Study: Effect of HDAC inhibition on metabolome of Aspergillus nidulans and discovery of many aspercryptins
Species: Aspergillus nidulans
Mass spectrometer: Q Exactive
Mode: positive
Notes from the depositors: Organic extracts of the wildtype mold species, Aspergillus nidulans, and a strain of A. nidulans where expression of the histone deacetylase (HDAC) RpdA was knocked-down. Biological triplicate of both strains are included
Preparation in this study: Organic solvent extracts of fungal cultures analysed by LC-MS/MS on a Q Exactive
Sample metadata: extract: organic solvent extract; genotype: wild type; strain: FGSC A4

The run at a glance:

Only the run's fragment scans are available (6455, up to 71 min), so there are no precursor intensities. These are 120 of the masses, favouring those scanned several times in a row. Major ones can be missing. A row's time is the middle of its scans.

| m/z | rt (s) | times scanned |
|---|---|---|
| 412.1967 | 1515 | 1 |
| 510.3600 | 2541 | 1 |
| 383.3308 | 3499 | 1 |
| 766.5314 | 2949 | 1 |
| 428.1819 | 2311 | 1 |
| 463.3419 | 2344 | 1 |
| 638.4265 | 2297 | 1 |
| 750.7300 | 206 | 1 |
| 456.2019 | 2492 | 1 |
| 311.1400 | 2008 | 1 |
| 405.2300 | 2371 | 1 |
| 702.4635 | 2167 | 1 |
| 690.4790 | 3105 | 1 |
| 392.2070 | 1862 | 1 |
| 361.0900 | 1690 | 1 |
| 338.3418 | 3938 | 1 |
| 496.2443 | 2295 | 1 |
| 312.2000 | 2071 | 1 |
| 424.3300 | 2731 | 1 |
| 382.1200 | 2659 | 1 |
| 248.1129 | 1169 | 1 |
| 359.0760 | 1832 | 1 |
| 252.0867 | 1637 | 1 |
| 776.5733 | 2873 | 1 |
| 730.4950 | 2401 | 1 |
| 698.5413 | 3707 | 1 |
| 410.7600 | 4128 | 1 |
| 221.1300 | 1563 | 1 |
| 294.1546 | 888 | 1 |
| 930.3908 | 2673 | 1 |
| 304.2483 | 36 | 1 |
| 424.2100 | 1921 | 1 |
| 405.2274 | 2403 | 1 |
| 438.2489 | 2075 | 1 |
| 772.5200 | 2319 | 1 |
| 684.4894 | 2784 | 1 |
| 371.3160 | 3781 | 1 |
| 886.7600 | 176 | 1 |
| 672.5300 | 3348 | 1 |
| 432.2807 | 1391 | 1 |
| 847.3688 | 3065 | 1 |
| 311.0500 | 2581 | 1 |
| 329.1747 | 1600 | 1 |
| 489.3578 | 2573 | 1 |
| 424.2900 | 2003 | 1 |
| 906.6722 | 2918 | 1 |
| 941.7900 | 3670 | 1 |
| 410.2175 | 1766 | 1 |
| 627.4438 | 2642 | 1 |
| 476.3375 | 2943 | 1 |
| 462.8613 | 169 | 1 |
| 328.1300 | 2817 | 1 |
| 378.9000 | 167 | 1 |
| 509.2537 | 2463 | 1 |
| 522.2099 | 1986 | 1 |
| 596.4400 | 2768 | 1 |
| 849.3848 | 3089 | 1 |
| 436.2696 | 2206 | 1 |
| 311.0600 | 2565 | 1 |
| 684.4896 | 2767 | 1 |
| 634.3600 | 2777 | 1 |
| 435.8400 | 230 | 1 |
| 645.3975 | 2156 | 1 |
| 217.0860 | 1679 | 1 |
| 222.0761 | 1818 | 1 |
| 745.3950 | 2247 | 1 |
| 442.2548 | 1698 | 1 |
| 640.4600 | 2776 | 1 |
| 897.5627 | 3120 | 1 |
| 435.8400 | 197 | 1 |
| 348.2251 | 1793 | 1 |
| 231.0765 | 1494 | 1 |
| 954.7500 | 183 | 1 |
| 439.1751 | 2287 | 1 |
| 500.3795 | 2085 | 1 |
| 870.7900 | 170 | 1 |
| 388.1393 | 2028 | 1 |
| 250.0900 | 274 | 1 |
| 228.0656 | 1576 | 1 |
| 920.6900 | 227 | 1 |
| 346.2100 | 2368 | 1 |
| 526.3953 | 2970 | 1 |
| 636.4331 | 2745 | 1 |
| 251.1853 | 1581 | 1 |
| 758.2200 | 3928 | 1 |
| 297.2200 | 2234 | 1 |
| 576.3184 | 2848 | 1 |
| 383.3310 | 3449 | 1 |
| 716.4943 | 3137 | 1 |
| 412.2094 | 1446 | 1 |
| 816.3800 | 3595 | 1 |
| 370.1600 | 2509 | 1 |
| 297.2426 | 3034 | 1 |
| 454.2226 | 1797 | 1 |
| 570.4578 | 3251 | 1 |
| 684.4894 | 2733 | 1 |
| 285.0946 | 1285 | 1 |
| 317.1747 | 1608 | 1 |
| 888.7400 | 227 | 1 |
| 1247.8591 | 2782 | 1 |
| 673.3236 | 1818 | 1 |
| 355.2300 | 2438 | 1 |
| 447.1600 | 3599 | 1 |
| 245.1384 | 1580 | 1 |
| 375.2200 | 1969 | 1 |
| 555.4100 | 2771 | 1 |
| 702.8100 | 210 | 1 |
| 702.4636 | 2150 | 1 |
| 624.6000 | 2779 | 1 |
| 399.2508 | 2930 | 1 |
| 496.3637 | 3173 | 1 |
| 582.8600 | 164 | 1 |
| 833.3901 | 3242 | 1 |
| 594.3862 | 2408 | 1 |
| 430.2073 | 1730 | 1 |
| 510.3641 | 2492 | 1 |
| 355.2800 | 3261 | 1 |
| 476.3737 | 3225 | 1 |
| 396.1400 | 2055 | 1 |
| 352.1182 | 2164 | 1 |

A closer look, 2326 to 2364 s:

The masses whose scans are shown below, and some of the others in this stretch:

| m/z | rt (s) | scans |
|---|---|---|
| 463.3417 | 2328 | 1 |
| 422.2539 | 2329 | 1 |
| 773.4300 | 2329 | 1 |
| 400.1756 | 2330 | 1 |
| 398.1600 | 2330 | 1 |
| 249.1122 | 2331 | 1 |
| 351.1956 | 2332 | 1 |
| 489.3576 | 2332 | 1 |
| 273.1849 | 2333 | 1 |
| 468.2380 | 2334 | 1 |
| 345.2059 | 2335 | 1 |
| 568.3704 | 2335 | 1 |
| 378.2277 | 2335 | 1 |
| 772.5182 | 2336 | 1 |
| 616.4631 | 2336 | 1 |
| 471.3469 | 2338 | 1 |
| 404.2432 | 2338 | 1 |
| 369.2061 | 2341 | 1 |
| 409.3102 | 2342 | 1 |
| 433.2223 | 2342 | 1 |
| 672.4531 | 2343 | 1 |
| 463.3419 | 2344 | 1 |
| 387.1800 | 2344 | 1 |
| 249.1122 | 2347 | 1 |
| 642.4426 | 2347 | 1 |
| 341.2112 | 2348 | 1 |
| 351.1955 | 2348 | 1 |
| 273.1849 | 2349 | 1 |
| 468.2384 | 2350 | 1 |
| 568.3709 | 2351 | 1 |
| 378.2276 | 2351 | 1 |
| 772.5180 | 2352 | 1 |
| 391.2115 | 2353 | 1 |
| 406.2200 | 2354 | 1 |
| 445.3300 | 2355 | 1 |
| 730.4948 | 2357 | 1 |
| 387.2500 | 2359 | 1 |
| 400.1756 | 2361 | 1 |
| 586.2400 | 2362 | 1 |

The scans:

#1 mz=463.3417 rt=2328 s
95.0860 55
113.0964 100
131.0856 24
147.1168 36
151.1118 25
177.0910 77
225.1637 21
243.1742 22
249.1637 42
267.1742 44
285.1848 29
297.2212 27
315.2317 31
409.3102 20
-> The ion is C28H47O5+. Confidence 0.96.
Annotated peaks: 409.3102 C28H41O2+ (loss of 3 H2O); 315.2317 C21H31O2+; 249.1637 C19H21+; 243.1742 C17H23O+; 225.1637 C17H21+; 177.0910 C11H13O2+; 151.1118 C10H15O+; 147.1168 C11H15+; 131.0856 C10H11+; 113.0964 C7H13O+; 95.0860 C7H11+

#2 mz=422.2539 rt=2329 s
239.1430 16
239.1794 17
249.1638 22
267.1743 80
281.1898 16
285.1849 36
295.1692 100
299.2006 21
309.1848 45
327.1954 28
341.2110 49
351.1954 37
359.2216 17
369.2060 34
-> Ion C23H36NO6+, likely [M+NH4]+ of C23H32O6; structure open. Confidence 0.98.
Annotated peaks: 369.2060 C23H29O4+ (loss of 2 H2O + NH3); 359.2216 C22H31O4+ (loss of CH5NO2); 351.1954 C23H27O3+; 341.2110 C22H29O3+; 327.1954 C21H27O3+; 309.1848 C21H25O2+; 299.2006 C20H27O2+; 295.1692 C20H23O2+; 285.1849 C19H25O2+; 281.1898 C20H25O+; 239.1794 C18H23+

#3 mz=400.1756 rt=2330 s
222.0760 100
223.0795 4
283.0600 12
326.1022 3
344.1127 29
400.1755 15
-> Ion C22H26NO6+, likely [M+H]+ of C22H25NO6; structure open. Confidence 0.98.
Annotated peaks: 400.1755 precursor; 344.1127 C18H18NO6+ (loss of C4H8); 283.0600 C16H11O5+; 222.0760 C11H12NO4+

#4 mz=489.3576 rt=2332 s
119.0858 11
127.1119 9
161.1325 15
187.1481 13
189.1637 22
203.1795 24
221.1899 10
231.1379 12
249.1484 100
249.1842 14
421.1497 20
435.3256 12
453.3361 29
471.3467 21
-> The ion is C30H49O5+. Confidence 1.00.
Annotated peaks: 471.3467 C30H47O4+ (loss of H2O); 453.3361 C30H45O3+ (loss of 2 H2O); 435.3256 C30H43O2+ (loss of 3 H2O); 249.1484 C15H21O3+; 231.1379 C15H19O2+; 221.1899 C15H25O+; 203.1795 C15H23+; 189.1637 C14H21+; 187.1481 C14H19+; 161.1325 C12H17+; 127.1119 C8H15O+; 119.0858 C9H11+

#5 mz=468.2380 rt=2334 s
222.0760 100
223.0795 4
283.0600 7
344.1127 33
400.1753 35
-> Best ion formula, uncertain: C27H34NO6+. Confidence 0.51.
Annotated peaks: 400.1753 C22H26NO6+ (loss of C5H8); 344.1127 C18H18NO6+; 283.0600 C16H11O5+; 222.0760 C11H12NO4+

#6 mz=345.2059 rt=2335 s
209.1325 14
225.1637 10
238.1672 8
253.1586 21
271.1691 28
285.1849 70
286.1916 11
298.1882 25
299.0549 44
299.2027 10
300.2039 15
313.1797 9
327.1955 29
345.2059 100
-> Ion C21H29O4+, likely [M+H]+ of C21H28O4; structure open. Confidence 0.79.
Annotated peaks: 345.2059 precursor; 327.1955 C21H27O3+ (loss of H2O); 313.1797 C20H25O3+ (loss of CH4O); 299.2027 C20H27O2+ (loss of CH2O2); 285.1849 C19H25O2+ (loss of C2H4O2); 271.1691 C18H23O2+ (loss of C3H6O2); 253.1586 C18H21O+ (loss of C3H8O3); 225.1637 C17H21+; 209.1325 C16H17+

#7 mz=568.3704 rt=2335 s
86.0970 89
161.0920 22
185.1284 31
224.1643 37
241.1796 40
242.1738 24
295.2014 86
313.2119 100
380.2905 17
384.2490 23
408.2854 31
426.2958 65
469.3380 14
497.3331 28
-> Ion C28H50N5O7+, likely [M+H]+ of C28H49N5O7; structure open. Confidence 1.00. Likely class: Peptidomimetics.
Annotated peaks: 497.3331 C25H45N4O6+ (loss of C3H5NO); 469.3380 C24H45N4O5+ (loss of C4H5NO2); 426.2958 C22H40N3O5+; 408.2854 C22H38N3O4+; 384.2490 C19H34N3O5+; 380.2905 C21H38N3O3+; 295.2014 C16H27N2O3+; 241.1796 C14H25O3+; 224.1643 C13H22NO2+; 185.1284 C9H17N2O2+; 161.0920 C6H13N2O3+; 86.0970 C5H12N+
Ranked candidates for C28H49N5O7 [M+H]+: CCCCCCCCC1CC(=O)NCC(=O)NC(C)C(=O)NC(CC(C)C)C(=O)NC(C)C(=O)NC(C)C(=O)O1 (in silico) 8%; Isariin C, CCCCCCC1CC(=O)NCC(=O)NC(C(C)C)C(=O)NC(CC(C)C)C(=O)NC(C)C(=O)NC(C)C(=O)O1 5%; CCCCCCC(C)C1CC(=O)NCC(=O)NC(C)C(=O)NC(CC(C)C)C(=O)NC(C)C(=O)NC(C)C(=O)O1 (in silico) 3%; none of these 84%

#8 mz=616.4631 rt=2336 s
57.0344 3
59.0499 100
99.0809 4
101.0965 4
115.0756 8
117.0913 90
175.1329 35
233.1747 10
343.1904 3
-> [M+NH4]+ of C30H62O11, probably PPG (10), CC(O)COC(C)COC(C)COC(C)COC(C)COC(C)COC(C)COC(C)COC(C)COC(C)CO. Confidence 0.81. Likely class: Organooxygen compounds.
Annotated peaks: 233.1747 C12H25O4+; 175.1329 C9H19O3+; 117.0913 C6H13O2+; 115.0756 C6H11O2+; 99.0809 C6H11O+; 59.0499 C3H7O+
Ranked candidates for C30H62O11 [M+NH4]+: PPG (10), CC(O)COC(C)COC(C)COC(C)COC(C)COC(C)COC(C)COC(C)COC(C)COC(C)CO 81%; CC(O)COC(C)COC(C)COC(C)COC(C)COCC(C)OCC(C)OCC(C)OCC(C)OCC(C)O 6%; none of these 13%

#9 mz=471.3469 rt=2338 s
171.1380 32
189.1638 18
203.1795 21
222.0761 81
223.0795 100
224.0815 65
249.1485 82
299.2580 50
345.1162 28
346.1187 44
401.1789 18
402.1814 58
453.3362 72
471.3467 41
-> The ion is C30H47O4+.

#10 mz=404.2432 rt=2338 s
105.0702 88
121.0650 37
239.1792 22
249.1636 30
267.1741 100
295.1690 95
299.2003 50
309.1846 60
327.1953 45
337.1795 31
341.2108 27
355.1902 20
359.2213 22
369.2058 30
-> Ion C23H34NO5+, likely [M+NH4]+ of C23H30O5; structure open. Confidence 0.81. Likely class: Prenol lipids.
Annotated peaks: 369.2058 C23H29O4+ (loss of H2O + NH3); 359.2213 C22H31O4+ (loss of CH3NO); 355.1902 C22H27O4+; 341.2108 C22H29O3+ (loss of CH5NO2); 337.1795 C22H25O3+; 327.1953 C21H27O3+ (loss of C2H7NO2); 309.1846 C21H25O2+; 299.2003 C20H27O2+; 295.1690 C20H23O2+; 267.1741 C19H23O+; 239.1792 C18H23+; 121.0650 C8H9O+; 105.0702 C8H9+
Ranked candidates for C23H30O5 [M+NH4]+: C=C1CC23CC1(C)CCC2C12CCC(C(C)=O)C(C)(C(=O)O1)C2C3C(=O)OC 18%; C=C1CC23CC1CCC2C12CCC(OC(C)=O)C(C)(C(=O)C1)C2C3C(=O)OC 3%; none of these 79%

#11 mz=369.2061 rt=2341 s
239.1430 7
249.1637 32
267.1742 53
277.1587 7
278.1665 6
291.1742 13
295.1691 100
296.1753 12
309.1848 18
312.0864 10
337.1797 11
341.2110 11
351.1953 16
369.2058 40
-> The ion is C23H29O4+. Confidence 1.00.
Annotated peaks: 369.2058 precursor; 351.1953 C23H27O3+ (loss of H2O); 341.2110 C22H29O3+ (loss of CO); 337.1797 C22H25O3+ (loss of CH4O); 309.1848 C21H25O2+ (loss of C2H4O2); 295.1691 C20H23O2+ (loss of C3H6O2); 291.1742 C21H23O+ (loss of C2H6O3); 277.1587 C20H21O+ (loss of C3H8O3); 267.1742 C19H23O+; 249.1637 C19H21+; 239.1430 C17H19O+

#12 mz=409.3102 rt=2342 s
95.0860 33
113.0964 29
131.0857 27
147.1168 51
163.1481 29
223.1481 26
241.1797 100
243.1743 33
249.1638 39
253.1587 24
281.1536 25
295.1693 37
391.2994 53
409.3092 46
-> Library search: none. No formula scored well. Neutral losses: H2O to 391.2994. Small ions: 163.1481 C12H19+, 147.1168 C11H15+, 131.0857 C10H11+, 113.0964 C7H13O+, 95.0860 C7H11+.

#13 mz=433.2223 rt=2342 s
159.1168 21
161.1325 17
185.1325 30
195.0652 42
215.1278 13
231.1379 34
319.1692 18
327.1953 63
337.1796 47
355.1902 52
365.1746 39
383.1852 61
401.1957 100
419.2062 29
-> Ion C24H33O7+, likely [M+H]+ of C24H32O7; structure open. Confidence 0.95.
Annotated peaks: 419.2062 C23H31O7+ (loss of CH2); 401.1957 C23H29O6+ (loss of CH4O); 383.1852 C23H27O5+; 365.1746 C23H25O4+; 355.1902 C22H27O4+ (loss of C2H6O3); 337.1796 C22H25O3+; 327.1953 C21H27O3+; 319.1692 C22H23O2+; 231.1379 C15H19O2+; 215.1278 C11H19O4+; 195.0652 C10H11O4+; 185.1325 C14H17+; 161.1325 C12H17+; 159.1168 C12H15+

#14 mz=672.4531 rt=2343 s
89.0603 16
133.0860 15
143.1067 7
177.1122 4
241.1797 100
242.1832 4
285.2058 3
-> Ion C32H66NO13+, likely [M+NH4]+ of C32H62O13; structure open. Confidence 0.96.
Annotated peaks: 241.1797 C14H25O3+; 143.1067 C8H15O2+; 133.0860 C6H13O3+; 89.0603 C4H9O2+

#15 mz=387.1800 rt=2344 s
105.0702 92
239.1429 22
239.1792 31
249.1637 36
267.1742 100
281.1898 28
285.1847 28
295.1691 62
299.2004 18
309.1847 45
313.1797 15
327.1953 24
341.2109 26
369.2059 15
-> Best ion formula, uncertain: C22H27O6+. Confidence 0.77.
Annotated peaks: 313.1797 C20H25O3+ (loss of C2H2O3); 309.1847 C21H25O2+ (loss of CH2O4); 299.2004 C20H27O2+ (loss of C2O4); 295.1691 C20H23O2+ (loss of C2H4O4); 285.1847 C19H25O2+; 281.1898 C20H25O+; 267.1742 C19H23O+; 249.1637 C19H21+; 239.1792 C18H23+; 239.1429 C17H19O+; 105.0702 C8H9+

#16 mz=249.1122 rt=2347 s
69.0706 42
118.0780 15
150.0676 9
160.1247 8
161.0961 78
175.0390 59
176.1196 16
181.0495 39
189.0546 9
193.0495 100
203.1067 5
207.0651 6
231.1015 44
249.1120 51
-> Ion C14H17O4+, likely [M+H]+ of C14H16O4; structure open. Confidence 0.96.
Annotated peaks: 249.1120 precursor; 231.1015 C14H15O3+ (loss of H2O); 207.0651 C11H11O4+ (loss of C3H6); 203.1067 C13H15O2+ (loss of CH2O2); 193.0495 C10H9O4+ (loss of C4H8); 189.0546 C11H9O3+ (loss of C3H8O); 181.0495 C9H9O4+ (loss of C5H8); 176.1196 C12H16O+•; 175.0390 C10H7O3+ (loss of C4H10O); 161.0961 C11H13O+ (loss of C3H4O3); 118.0780 C9H10+•; 69.0706 C5H9+

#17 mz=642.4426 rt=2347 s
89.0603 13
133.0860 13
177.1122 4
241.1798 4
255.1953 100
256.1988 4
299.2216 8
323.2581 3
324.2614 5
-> Ion C31H64NO12+, likely [M+NH4]+ of C31H60O12; structure open. Confidence 0.78.
Annotated peaks: 299.2216 C17H31O4+; 255.1953 C15H27O3+; 241.1798 C14H25O3+; 133.0860 C6H13O3+; 89.0603 C4H9O2+

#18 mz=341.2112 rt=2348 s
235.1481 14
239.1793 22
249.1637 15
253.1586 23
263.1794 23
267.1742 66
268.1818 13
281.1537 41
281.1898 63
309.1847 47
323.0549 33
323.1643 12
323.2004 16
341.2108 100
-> The ion is C22H29O3+. Confidence 1.00.
Annotated peaks: 341.2108 precursor; 323.2004 C22H27O2+ (loss of H2O); 309.1847 C21H25O2+ (loss of CH4O); 281.1898 C20H25O+ (loss of C2H4O2); 281.1537 C19H21O2+ (loss of C3H8O); 268.1818 C19H24O+•; 267.1742 C19H23O+ (loss of C3H6O2); 263.1794 C20H23+ (loss of C2H6O3); 253.1586 C18H21O+ (loss of C4H8O2); 249.1637 C19H21+ (loss of C3H8O3); 239.1793 C18H23+; 235.1481 C18H19+

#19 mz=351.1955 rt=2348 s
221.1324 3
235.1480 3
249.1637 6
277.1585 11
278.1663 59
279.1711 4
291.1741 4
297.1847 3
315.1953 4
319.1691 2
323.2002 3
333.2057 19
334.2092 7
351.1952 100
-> Best ion formula, uncertain: C23H27O3+. Confidence 0.53.
Annotated peaks: 351.1952 precursor; 323.2002 C22H27O2+ (loss of CO); 297.1847 C20H25O2+ (loss of C3H2O); 291.1741 C21H23O+ (loss of C2H4O2); 278.1663 C20H22O+•; 277.1585 C20H21O+ (loss of C3H6O2); 249.1637 C19H21+; 235.1480 C18H19+; 221.1324 C17H17+

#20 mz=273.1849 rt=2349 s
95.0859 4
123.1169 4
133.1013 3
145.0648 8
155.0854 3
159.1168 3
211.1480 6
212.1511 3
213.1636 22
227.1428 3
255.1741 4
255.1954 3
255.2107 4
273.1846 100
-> The ion is C18H25O2+. Confidence 0.99.
Annotated peaks: 273.1846 precursor; 255.1741 C18H23O+ (loss of H2O); 227.1428 C16H19O+ (loss of C2H6O); 213.1636 C16H21+ (loss of C2H4O2); 211.1480 C16H19+ (loss of C2H6O2); 159.1168 C12H15+; 155.0854 C12H11+; 145.0648 C10H9O+; 133.1013 C10H13+; 123.1169 C9H15+; 95.0859 C7H11+

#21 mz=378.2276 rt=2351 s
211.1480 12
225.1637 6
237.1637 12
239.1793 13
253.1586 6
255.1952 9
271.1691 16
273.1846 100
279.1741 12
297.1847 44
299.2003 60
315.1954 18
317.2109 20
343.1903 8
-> Ion C21H32NO5+, likely [M+NH4]+ of C21H28O5; structure open. Confidence 0.78.
Annotated peaks: 343.1903 C21H27O4+ (loss of H2O + NH3); 317.2109 C20H29O3+ (loss of CH3NO2); 315.1954 C20H27O3+ (loss of CH5NO2); 299.2003 C20H27O2+ (loss of CH5NO3); 297.1847 C20H25O2+; 279.1741 C20H23O+; 273.1846 C18H25O2+; 271.1691 C18H23O2+; 255.1952 C15H27O3+; 253.1586 C18H21O+; 239.1793 C18H23+; 237.1637 C18H21+; 225.1637 C17H21+; 211.1480 C16H19+

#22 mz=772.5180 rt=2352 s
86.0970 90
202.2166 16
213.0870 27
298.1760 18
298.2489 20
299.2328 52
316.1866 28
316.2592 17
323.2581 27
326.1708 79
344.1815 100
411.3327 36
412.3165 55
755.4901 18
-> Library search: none. No formula scored well. Small ions: 86.0970 C5H12N+.

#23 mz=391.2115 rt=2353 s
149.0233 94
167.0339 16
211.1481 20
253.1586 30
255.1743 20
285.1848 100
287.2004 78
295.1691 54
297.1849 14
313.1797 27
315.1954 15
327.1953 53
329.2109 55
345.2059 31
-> The ion is C22H31O6+. Confidence 1.00.
Annotated peaks: 345.2059 C21H29O4+ (loss of CH2O2); 329.2109 C21H29O3+ (loss of CH2O3); 327.1953 C21H27O3+ (loss of CH2O2 + H2O); 315.1954 C20H27O3+ (loss of C2H4O3); 313.1797 C20H25O3+ (loss of C2H6O3); 297.1849 C20H25O2+ (loss of C2H6O4); 295.1691 C20H23O2+; 287.2004 C19H27O2+; 285.1848 C19H25O2+; 255.1743 C18H23O+; 253.1586 C18H21O+; 211.1481 C16H19+; 167.0339 C8H7O4+; 149.0233 C8H5O3+

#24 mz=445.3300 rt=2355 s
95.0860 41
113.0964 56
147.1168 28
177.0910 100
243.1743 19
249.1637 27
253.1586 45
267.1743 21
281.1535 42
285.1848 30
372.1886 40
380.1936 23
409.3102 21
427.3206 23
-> The ion is C28H45O4+. Confidence 0.99.
Annotated peaks: 427.3206 C28H43O3+ (loss of H2O); 409.3102 C28H41O2+ (loss of 2 H2O); 285.1848 C19H25O2+; 243.1743 C17H23O+; 177.0910 C11H13O2+; 147.1168 C11H15+; 113.0964 C7H13O+; 95.0860 C7H11+

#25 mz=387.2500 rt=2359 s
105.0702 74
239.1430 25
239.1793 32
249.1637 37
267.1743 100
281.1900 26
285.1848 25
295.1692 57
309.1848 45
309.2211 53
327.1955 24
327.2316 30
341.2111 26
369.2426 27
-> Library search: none. No formula scored well. Small ions: 105.0702 C8H9+.

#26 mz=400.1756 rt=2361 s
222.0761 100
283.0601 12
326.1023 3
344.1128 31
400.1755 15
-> Ion C22H26NO6+, likely [M+H]+ of C22H25NO6; structure open. Confidence 0.98.
Annotated peaks: 400.1755 precursor; 344.1128 C18H18NO6+ (loss of C4H8); 283.0601 C16H11O5+; 222.0761 C11H12NO4+

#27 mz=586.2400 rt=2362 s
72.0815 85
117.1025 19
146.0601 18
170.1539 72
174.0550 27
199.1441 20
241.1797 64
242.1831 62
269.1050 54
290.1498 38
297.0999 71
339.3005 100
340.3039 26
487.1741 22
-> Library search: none. No formula scored well. Small ions: 117.1025 C5H13N2O+, 72.0815 C4H10N+.

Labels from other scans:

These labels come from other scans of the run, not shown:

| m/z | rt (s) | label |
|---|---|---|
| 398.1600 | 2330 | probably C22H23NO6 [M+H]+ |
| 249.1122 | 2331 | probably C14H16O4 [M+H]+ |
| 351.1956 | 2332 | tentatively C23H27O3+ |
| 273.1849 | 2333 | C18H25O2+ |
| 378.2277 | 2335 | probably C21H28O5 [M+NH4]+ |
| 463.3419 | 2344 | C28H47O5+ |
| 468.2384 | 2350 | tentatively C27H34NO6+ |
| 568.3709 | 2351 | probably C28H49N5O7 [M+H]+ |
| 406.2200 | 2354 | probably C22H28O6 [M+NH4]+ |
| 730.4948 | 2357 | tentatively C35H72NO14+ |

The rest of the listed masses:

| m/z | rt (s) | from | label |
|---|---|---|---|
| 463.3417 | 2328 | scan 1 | C28H47O5+ |
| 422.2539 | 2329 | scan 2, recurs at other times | probably C23H32O6 [M+NH4]+ (perhaps background, or a peak's tail) |
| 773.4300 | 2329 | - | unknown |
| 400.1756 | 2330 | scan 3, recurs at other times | probably C22H25NO6 [M+H]+ (perhaps background, or a peak's tail) |
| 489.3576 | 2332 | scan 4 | C30H49O5+ |
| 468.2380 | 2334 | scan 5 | tentatively C27H34NO6+ |
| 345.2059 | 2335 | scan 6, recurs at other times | probably C21H28O4 [M+H]+ (perhaps background, or a peak's tail) |
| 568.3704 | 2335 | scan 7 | probably C28H49N5O7 [M+H]+ |
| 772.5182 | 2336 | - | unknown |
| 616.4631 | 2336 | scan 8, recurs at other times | likely PPG (10), C30H62O11 [M+NH4]+, usually a lab contaminant (perhaps background, or a peak's tail) |
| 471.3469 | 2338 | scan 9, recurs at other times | probably C30H47O4+ (perhaps background, or a peak's tail) |
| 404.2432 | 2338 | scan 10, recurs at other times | probably C23H30O5 [M+NH4]+ (perhaps background, or a peak's tail) |
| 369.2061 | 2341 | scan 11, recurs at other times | C23H29O4+ (perhaps background, or a peak's tail) |
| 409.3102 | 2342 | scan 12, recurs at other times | unknown (perhaps background, or a peak's tail) |
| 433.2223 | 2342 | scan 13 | probably C24H32O7 [M+H]+ |
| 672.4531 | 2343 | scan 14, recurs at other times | probably C32H62O13 [M+NH4]+ (perhaps background, or a peak's tail) |
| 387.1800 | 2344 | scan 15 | tentatively C22H27O6+ |
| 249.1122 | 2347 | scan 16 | probably C14H16O4 [M+H]+ |
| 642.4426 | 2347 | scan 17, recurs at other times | probably C31H60O12 [M+NH4]+ (perhaps background, or a peak's tail) |
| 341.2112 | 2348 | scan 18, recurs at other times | C22H29O3+ (perhaps background, or a peak's tail) |
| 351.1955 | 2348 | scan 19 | tentatively C23H27O3+ |
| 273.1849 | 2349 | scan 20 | C18H25O2+ |
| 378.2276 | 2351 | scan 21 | probably C21H28O5 [M+NH4]+ |
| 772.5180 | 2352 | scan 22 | unknown |
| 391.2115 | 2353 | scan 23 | C22H31O6+ |
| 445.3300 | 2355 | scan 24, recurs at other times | C28H45O4+ (perhaps background, or a peak's tail) |
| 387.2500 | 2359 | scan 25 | unknown |
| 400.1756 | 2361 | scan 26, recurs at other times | probably C22H25NO6 [M+H]+ (perhaps background, or a peak's tail) |
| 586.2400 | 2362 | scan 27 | unknown |